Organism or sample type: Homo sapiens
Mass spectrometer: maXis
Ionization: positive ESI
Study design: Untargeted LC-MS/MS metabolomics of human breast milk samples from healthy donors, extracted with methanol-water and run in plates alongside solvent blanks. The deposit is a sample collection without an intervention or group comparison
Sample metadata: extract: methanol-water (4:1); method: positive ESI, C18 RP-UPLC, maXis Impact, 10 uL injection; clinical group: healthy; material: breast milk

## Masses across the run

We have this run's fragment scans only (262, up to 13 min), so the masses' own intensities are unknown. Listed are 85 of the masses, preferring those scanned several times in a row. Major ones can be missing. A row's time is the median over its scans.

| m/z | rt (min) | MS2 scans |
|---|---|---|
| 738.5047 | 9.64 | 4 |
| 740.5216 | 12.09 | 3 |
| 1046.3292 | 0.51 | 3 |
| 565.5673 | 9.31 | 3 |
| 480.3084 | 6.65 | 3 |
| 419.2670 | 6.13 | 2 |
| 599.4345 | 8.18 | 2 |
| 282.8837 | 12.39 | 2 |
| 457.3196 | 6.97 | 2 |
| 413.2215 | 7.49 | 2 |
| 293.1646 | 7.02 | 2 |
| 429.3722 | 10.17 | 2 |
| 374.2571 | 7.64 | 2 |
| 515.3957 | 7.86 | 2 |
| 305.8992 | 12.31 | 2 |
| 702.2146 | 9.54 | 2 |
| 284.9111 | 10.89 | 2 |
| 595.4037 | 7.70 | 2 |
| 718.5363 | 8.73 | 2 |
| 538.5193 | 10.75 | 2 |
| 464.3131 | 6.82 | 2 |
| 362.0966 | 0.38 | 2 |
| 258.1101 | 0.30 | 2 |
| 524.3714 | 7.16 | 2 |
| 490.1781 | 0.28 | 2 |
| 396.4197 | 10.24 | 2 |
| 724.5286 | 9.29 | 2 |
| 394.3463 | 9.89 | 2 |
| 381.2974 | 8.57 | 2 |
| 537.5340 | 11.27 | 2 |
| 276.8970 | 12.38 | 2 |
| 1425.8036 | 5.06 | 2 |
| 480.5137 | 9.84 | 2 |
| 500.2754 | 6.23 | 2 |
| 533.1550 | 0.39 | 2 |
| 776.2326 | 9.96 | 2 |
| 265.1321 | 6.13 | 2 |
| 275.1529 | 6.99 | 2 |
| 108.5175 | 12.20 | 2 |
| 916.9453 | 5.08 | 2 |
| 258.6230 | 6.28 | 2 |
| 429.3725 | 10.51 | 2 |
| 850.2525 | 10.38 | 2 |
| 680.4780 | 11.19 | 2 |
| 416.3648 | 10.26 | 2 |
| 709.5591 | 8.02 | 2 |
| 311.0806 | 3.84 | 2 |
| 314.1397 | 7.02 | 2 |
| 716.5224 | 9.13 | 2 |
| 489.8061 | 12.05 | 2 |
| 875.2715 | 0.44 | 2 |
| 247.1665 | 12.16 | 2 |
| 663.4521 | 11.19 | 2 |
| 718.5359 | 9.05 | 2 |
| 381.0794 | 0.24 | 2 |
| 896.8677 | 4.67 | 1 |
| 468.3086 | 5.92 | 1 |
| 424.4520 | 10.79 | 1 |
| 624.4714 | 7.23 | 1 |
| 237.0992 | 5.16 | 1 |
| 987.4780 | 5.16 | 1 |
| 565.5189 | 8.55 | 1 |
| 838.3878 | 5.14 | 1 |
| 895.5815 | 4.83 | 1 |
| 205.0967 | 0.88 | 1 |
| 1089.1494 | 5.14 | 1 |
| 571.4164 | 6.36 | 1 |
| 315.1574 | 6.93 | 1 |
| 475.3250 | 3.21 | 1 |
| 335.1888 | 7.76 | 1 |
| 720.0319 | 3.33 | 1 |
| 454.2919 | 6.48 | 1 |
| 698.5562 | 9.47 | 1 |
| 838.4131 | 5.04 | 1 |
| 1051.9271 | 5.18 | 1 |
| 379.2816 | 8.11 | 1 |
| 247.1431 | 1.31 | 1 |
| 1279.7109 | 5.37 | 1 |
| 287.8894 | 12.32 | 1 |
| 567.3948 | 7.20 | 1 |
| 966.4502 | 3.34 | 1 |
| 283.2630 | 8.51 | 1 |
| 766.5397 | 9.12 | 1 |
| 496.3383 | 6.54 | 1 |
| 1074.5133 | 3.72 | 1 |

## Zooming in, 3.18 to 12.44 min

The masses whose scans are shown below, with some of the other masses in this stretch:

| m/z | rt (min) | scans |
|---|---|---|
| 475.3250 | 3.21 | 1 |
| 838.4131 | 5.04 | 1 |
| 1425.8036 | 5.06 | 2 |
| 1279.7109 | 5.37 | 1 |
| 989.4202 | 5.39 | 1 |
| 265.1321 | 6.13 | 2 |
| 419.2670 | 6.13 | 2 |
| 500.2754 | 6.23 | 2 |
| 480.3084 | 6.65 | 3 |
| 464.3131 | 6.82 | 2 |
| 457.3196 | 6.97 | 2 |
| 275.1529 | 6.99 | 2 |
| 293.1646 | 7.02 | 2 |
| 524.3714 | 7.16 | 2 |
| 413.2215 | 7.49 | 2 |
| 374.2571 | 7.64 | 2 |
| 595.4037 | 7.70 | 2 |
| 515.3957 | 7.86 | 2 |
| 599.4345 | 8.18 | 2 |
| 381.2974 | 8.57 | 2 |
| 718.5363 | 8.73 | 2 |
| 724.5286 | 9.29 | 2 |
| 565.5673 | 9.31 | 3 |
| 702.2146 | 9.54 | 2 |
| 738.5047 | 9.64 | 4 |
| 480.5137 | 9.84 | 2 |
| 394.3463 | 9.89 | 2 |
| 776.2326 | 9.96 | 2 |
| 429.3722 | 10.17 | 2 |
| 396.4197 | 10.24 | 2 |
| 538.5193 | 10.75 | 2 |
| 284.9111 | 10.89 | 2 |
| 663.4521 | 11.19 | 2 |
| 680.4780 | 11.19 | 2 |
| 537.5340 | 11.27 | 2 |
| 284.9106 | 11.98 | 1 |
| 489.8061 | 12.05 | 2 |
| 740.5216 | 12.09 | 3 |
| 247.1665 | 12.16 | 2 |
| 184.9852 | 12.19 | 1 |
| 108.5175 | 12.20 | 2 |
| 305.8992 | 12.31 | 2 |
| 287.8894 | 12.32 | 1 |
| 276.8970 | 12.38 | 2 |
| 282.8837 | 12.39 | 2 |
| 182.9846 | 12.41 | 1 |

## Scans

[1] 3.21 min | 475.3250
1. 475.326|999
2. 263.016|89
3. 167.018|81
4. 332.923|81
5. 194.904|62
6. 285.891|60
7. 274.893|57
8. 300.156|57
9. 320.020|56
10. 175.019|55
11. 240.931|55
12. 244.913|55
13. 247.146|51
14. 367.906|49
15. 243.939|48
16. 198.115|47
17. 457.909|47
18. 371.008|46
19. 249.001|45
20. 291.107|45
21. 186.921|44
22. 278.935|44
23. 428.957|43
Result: The ion is C24H44N4NaO4+. This ion alone may not settle the call.

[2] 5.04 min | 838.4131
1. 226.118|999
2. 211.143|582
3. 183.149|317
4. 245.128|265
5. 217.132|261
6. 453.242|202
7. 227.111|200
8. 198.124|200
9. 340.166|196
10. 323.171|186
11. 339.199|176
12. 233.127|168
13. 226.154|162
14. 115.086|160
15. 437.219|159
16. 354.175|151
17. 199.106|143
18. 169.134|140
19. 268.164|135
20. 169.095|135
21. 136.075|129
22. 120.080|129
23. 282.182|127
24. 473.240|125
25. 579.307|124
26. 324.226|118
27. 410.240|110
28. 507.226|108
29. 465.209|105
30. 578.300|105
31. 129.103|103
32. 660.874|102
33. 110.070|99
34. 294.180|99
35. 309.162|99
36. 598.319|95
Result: Best ion formula, uncertain: C45H56N7O9+. (p = 0.52).
Assigned peaks: 578.300: C36H40N3O4+; 453.242: C31H33O3+; 410.240: C19H32N5O5+; 354.175: C14H28NO9+; 340.166: C19H22N3O3+; 339.199: C11H27N6O6+; 323.171: C15H23N4O4+; 294.180: C15H24N3O3+; 282.182: C16H26O4+•; 245.128: C14H17N2O2+; 233.127: C11H15N5O+•; 226.154: C9H18N6O+•; 226.118: C10H16N3O3+; 211.143: C11H19N2O2+; 199.106: C7H13N5O2+•; 198.124: C9H16N3O2+; 183.149: C10H19N2O+; 169.134: C9H17N2O+; 169.095: C6H11N5O+•; 136.075: C8H10NO+; 129.103: C6H13N2O+; 120.080: C8H10N+; 115.086: C5H11N2O+

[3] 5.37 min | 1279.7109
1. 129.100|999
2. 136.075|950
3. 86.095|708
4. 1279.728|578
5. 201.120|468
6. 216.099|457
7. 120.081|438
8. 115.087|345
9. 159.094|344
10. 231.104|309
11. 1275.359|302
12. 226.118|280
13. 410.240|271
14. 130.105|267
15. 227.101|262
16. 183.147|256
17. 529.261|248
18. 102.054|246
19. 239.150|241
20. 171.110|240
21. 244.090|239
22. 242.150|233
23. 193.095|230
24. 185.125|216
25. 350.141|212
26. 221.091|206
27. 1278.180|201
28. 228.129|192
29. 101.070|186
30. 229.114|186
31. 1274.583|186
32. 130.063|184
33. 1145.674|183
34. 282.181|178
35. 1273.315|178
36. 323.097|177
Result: Low-mass fragments fit 120.081 C8H10N+, 101.070 C4H9N2O+.

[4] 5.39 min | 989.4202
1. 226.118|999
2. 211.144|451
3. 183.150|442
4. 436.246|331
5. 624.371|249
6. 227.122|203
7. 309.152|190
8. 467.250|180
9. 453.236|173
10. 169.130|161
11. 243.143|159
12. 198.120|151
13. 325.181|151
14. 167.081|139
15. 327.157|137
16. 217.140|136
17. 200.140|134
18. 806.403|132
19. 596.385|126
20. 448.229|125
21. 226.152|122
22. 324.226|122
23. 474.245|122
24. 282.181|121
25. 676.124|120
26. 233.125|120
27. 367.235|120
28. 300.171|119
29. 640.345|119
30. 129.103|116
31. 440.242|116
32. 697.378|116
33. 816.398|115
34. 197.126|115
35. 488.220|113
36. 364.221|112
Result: Low-mass fragments fit 167.081 C8H11N2O2+, 129.103 C6H13N2O+.

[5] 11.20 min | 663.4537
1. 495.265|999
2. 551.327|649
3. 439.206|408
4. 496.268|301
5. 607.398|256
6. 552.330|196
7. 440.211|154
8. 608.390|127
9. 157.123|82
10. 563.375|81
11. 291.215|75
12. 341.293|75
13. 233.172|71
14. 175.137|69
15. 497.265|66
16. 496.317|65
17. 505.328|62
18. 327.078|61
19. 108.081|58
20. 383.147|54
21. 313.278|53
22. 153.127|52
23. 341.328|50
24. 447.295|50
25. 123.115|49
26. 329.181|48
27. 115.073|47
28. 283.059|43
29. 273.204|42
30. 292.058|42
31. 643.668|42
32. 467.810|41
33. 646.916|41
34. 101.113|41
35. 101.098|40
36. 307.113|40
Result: [M+H]+ of C42H63O4P, probably Tris(2,4-di-tert-butylphenyl)phosphate, CC(C)(C)c1ccc(OP(=O)(Oc2ccc(C(C)(C)C)cc2C(C)(C)C)Oc2ccc(C(C)(C)C)cc2C(C)(C)C)c(C(C)(C)C)c1. (p = 0.80). Likely class: Organic phosphoric acids and derivatives.
Structure candidates for C42H63O4P [M+H]+, most likely first: 80% Tris(2,4-di-tert-butylphenyl)phosphate, CC(C)(C)c1ccc(OP(=O)(Oc2ccc(C(C)(C)C)cc2C(C)(C)C)Oc2ccc(C(C)(C)C)cc2C(C)(C)C)c(C(C)(C)C)c1; 20% something else
Assigned peaks: 551.327: C34H48O4P+; 495.265: C30H40O4P+; 327.078: C18H16O4P+; 153.127: C10H17O+

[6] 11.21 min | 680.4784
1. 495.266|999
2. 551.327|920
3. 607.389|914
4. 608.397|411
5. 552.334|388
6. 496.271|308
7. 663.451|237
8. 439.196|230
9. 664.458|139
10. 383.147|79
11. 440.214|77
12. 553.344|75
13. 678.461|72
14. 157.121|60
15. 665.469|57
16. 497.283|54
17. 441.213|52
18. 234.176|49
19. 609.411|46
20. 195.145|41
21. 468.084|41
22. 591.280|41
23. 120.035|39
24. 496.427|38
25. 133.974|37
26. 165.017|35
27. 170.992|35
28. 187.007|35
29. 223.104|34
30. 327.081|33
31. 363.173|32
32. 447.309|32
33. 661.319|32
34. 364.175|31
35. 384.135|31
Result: Appears at about the same time as scan 5, and together they fit one molecule, C42H63O4P, as [M+H]+ there and [M+NH4]+ here. [M+NH4]+ of C42H63O4P, probably Tris(2,4-di-tert-butylphenyl)phosphate, CC(C)(C)c1ccc(OP(=O)(Oc2ccc(C(C)(C)C)cc2C(C)(C)C)Oc2ccc(C(C)(C)C)cc2C(C)(C)C)c(C(C)(C)C)c1. (p = 0.79). Likely class: Organic phosphoric acids and derivatives.
Structure candidates for C42H63O4P [M+NH4]+, most likely first: 79% Tris(2,4-di-tert-butylphenyl)phosphate, CC(C)(C)c1ccc(OP(=O)(Oc2ccc(C(C)(C)C)cc2C(C)(C)C)Oc2ccc(C(C)(C)C)cc2C(C)(C)C)c(C(C)(C)C)c1; 21% something else
Assigned peaks: 608.397: C38H57O4P+•; 607.389: C38H56O4P+ (loss of C4H11N); 553.344: C34H50O4P+; 551.327: C34H48O4P+; 497.283: C30H42O4P+; 495.266: C30H40O4P+

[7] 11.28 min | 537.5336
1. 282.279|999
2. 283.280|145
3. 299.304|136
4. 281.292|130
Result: [M+H]+ of C34H68N2O2; a weak lead is N-[2-(hexadecanoylamino)ethyl]hexadecanamide, CCCCCCCCCCCCCCCC(=O)NCCNC(=O)CCCCCCCCCCCCCCC or something close to it. (p = 0.68). Likely class: Fatty Acyls.
Assigned peaks: 282.279: C18H36NO+

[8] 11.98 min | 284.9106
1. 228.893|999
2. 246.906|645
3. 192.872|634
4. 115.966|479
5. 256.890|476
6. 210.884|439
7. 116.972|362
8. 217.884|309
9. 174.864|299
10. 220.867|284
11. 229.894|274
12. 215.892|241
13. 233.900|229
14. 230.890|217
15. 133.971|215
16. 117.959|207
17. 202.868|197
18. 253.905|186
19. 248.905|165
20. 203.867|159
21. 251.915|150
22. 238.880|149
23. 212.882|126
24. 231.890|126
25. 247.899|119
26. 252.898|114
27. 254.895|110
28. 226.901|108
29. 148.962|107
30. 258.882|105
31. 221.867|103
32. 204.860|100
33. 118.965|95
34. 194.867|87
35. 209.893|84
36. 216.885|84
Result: Likely inorganic or metal-containing ion. (p = 0.80)

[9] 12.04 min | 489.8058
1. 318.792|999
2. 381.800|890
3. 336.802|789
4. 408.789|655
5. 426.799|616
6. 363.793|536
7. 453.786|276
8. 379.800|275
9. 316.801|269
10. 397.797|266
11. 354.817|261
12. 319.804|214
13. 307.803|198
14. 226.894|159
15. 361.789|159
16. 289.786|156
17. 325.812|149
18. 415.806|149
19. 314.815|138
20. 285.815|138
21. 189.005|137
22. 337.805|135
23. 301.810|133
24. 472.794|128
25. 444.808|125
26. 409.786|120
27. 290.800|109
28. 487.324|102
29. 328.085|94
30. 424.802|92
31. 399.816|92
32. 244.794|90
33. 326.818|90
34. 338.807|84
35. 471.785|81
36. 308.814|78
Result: Likely inorganic or metal-containing ion. (p = 0.80)

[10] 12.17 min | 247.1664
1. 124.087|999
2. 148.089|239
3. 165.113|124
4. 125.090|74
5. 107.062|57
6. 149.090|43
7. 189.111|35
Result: The ion is C12H19N6+. A better scan would help confirm this. (p = 0.96).
Assigned peaks: 165.113: C8H13N4+ (loss of C4H6N2); 124.087: C6H10N3+

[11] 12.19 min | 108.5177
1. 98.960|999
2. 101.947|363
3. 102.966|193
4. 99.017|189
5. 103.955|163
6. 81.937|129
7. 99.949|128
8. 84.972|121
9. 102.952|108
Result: Likely inorganic or metal-containing ion. A better scan would help confirm this. (p = 0.78)

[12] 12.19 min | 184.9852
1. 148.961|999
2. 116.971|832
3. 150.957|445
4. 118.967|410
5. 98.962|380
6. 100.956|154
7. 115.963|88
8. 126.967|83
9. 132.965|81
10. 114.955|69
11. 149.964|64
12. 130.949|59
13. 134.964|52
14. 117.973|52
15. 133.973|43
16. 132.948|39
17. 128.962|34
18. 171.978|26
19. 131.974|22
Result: Likely inorganic or metal-containing ion. (p = 0.80)

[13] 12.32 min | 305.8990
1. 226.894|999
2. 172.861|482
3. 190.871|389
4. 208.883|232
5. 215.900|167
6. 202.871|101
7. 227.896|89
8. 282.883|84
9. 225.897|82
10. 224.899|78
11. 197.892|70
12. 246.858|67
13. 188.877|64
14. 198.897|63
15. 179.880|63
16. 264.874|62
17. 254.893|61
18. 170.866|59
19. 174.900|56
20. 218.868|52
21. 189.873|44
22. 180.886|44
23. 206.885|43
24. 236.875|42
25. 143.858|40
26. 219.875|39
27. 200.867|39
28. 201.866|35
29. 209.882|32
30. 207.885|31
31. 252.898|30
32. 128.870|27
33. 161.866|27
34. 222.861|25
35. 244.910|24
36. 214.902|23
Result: Likely inorganic or metal-containing ion. (p = 0.80)

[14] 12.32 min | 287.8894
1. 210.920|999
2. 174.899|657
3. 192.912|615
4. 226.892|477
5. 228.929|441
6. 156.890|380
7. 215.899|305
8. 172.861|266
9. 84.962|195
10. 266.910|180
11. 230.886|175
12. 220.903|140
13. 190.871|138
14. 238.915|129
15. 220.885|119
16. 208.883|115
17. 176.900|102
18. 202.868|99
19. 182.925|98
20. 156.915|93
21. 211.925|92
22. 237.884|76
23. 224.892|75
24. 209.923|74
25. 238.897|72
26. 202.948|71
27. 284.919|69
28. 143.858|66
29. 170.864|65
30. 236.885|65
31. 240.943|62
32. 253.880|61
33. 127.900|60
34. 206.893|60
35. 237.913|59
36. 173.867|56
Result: Likely inorganic or metal-containing ion. (p = 0.80)

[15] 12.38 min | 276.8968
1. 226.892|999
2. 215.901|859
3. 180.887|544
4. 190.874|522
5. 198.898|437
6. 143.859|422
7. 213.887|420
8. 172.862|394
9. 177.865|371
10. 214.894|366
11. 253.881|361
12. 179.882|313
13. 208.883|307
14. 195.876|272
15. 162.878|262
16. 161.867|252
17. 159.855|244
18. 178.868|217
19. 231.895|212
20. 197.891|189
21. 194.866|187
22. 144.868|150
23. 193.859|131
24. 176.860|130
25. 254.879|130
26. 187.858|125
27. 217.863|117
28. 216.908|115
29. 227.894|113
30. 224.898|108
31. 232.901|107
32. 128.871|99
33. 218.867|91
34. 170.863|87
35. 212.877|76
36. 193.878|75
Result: Likely inorganic or metal-containing ion. (p = 0.80)

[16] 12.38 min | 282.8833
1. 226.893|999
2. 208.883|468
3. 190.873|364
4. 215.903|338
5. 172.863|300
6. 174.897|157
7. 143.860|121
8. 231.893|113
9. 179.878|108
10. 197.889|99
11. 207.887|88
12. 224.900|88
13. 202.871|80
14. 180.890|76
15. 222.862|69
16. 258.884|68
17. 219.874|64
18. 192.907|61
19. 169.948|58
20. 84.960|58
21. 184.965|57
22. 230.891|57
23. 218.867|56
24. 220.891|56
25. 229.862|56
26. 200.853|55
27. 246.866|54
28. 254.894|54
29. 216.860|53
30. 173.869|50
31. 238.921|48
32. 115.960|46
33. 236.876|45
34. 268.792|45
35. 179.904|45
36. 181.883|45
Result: Likely inorganic or metal-containing ion. (p = 0.80)

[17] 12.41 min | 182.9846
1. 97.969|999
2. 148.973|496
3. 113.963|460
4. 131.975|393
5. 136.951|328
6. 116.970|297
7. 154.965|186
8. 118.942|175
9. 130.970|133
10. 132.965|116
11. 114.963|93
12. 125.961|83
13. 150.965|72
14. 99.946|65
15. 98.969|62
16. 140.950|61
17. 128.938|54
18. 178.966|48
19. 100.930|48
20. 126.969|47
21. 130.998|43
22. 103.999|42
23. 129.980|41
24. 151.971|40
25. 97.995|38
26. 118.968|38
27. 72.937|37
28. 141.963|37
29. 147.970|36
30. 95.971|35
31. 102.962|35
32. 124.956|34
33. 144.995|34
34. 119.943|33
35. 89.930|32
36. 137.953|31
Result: Likely inorganic or metal-containing ion. (p = 0.80)

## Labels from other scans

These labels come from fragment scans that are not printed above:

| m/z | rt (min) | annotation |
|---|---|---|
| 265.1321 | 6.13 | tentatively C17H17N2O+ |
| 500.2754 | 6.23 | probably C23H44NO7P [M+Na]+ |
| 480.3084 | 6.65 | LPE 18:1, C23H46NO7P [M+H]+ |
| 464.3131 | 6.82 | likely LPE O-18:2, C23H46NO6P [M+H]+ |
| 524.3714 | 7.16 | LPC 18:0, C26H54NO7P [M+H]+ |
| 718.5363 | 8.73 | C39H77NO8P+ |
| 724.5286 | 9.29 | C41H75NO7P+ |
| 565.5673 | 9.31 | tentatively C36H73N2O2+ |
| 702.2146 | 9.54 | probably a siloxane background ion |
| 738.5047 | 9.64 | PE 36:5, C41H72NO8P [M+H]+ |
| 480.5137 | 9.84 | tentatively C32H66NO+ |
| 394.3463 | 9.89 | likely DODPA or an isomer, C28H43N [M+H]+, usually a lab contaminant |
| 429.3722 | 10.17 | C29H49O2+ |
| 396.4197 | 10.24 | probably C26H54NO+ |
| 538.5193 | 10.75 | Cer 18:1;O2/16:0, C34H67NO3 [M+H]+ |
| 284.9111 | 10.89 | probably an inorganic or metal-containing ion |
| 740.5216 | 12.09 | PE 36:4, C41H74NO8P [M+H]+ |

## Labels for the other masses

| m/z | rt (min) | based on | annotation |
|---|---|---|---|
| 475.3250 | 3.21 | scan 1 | probably C24H44N4NaO4+ |
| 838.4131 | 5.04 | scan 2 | tentatively C45H56N7O9+ |
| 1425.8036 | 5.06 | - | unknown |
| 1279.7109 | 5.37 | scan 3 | unknown |
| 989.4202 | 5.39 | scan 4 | unknown |
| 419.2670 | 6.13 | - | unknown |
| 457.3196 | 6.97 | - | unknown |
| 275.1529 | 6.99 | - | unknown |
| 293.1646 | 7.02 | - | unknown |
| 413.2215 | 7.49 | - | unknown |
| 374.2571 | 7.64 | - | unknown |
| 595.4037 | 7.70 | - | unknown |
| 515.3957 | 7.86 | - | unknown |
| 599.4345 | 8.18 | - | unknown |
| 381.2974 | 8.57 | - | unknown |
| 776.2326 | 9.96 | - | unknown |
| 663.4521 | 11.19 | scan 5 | likely Tris(2,4-di-tert-butylphenyl)phosphate, C42H63O4P [M+H]+, usually a lab contaminant |
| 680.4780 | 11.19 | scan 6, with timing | probably [M+NH4]+ of the molecule that gives 663.4521 (likely Tris(2,4-di-tert-butylphenyl)phosphate), usually a lab contaminant |
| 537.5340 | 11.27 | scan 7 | tentatively N-[2-(hexadecanoylamino)ethyl]hexadecanamide or an isomer, C34H68N2O2 [M+H]+, usually a lab contaminant |
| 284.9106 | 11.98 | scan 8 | probably an inorganic or metal-containing ion |
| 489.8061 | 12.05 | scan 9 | probably an inorganic or metal-containing ion |
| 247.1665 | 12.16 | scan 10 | probably C12H19N6+ |
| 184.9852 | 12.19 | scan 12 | probably an inorganic or metal-containing ion |
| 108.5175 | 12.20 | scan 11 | probably an inorganic or metal-containing ion |
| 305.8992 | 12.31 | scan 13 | probably an inorganic or metal-containing ion |
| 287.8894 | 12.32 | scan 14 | probably an inorganic or metal-containing ion |
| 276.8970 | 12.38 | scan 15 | probably an inorganic or metal-containing ion |
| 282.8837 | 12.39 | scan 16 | probably an inorganic or metal-containing ion |
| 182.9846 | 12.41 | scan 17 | probably an inorganic or metal-containing ion |

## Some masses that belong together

- At 11.19 min, 2 masses probably come from one molecule, likely Tris(2,4-di-tert-butylphenyl)phosphate (C42H63O4P), usually a lab contaminant: 663.4521 [M+H]+ and 680.4780 [M+NH4]+.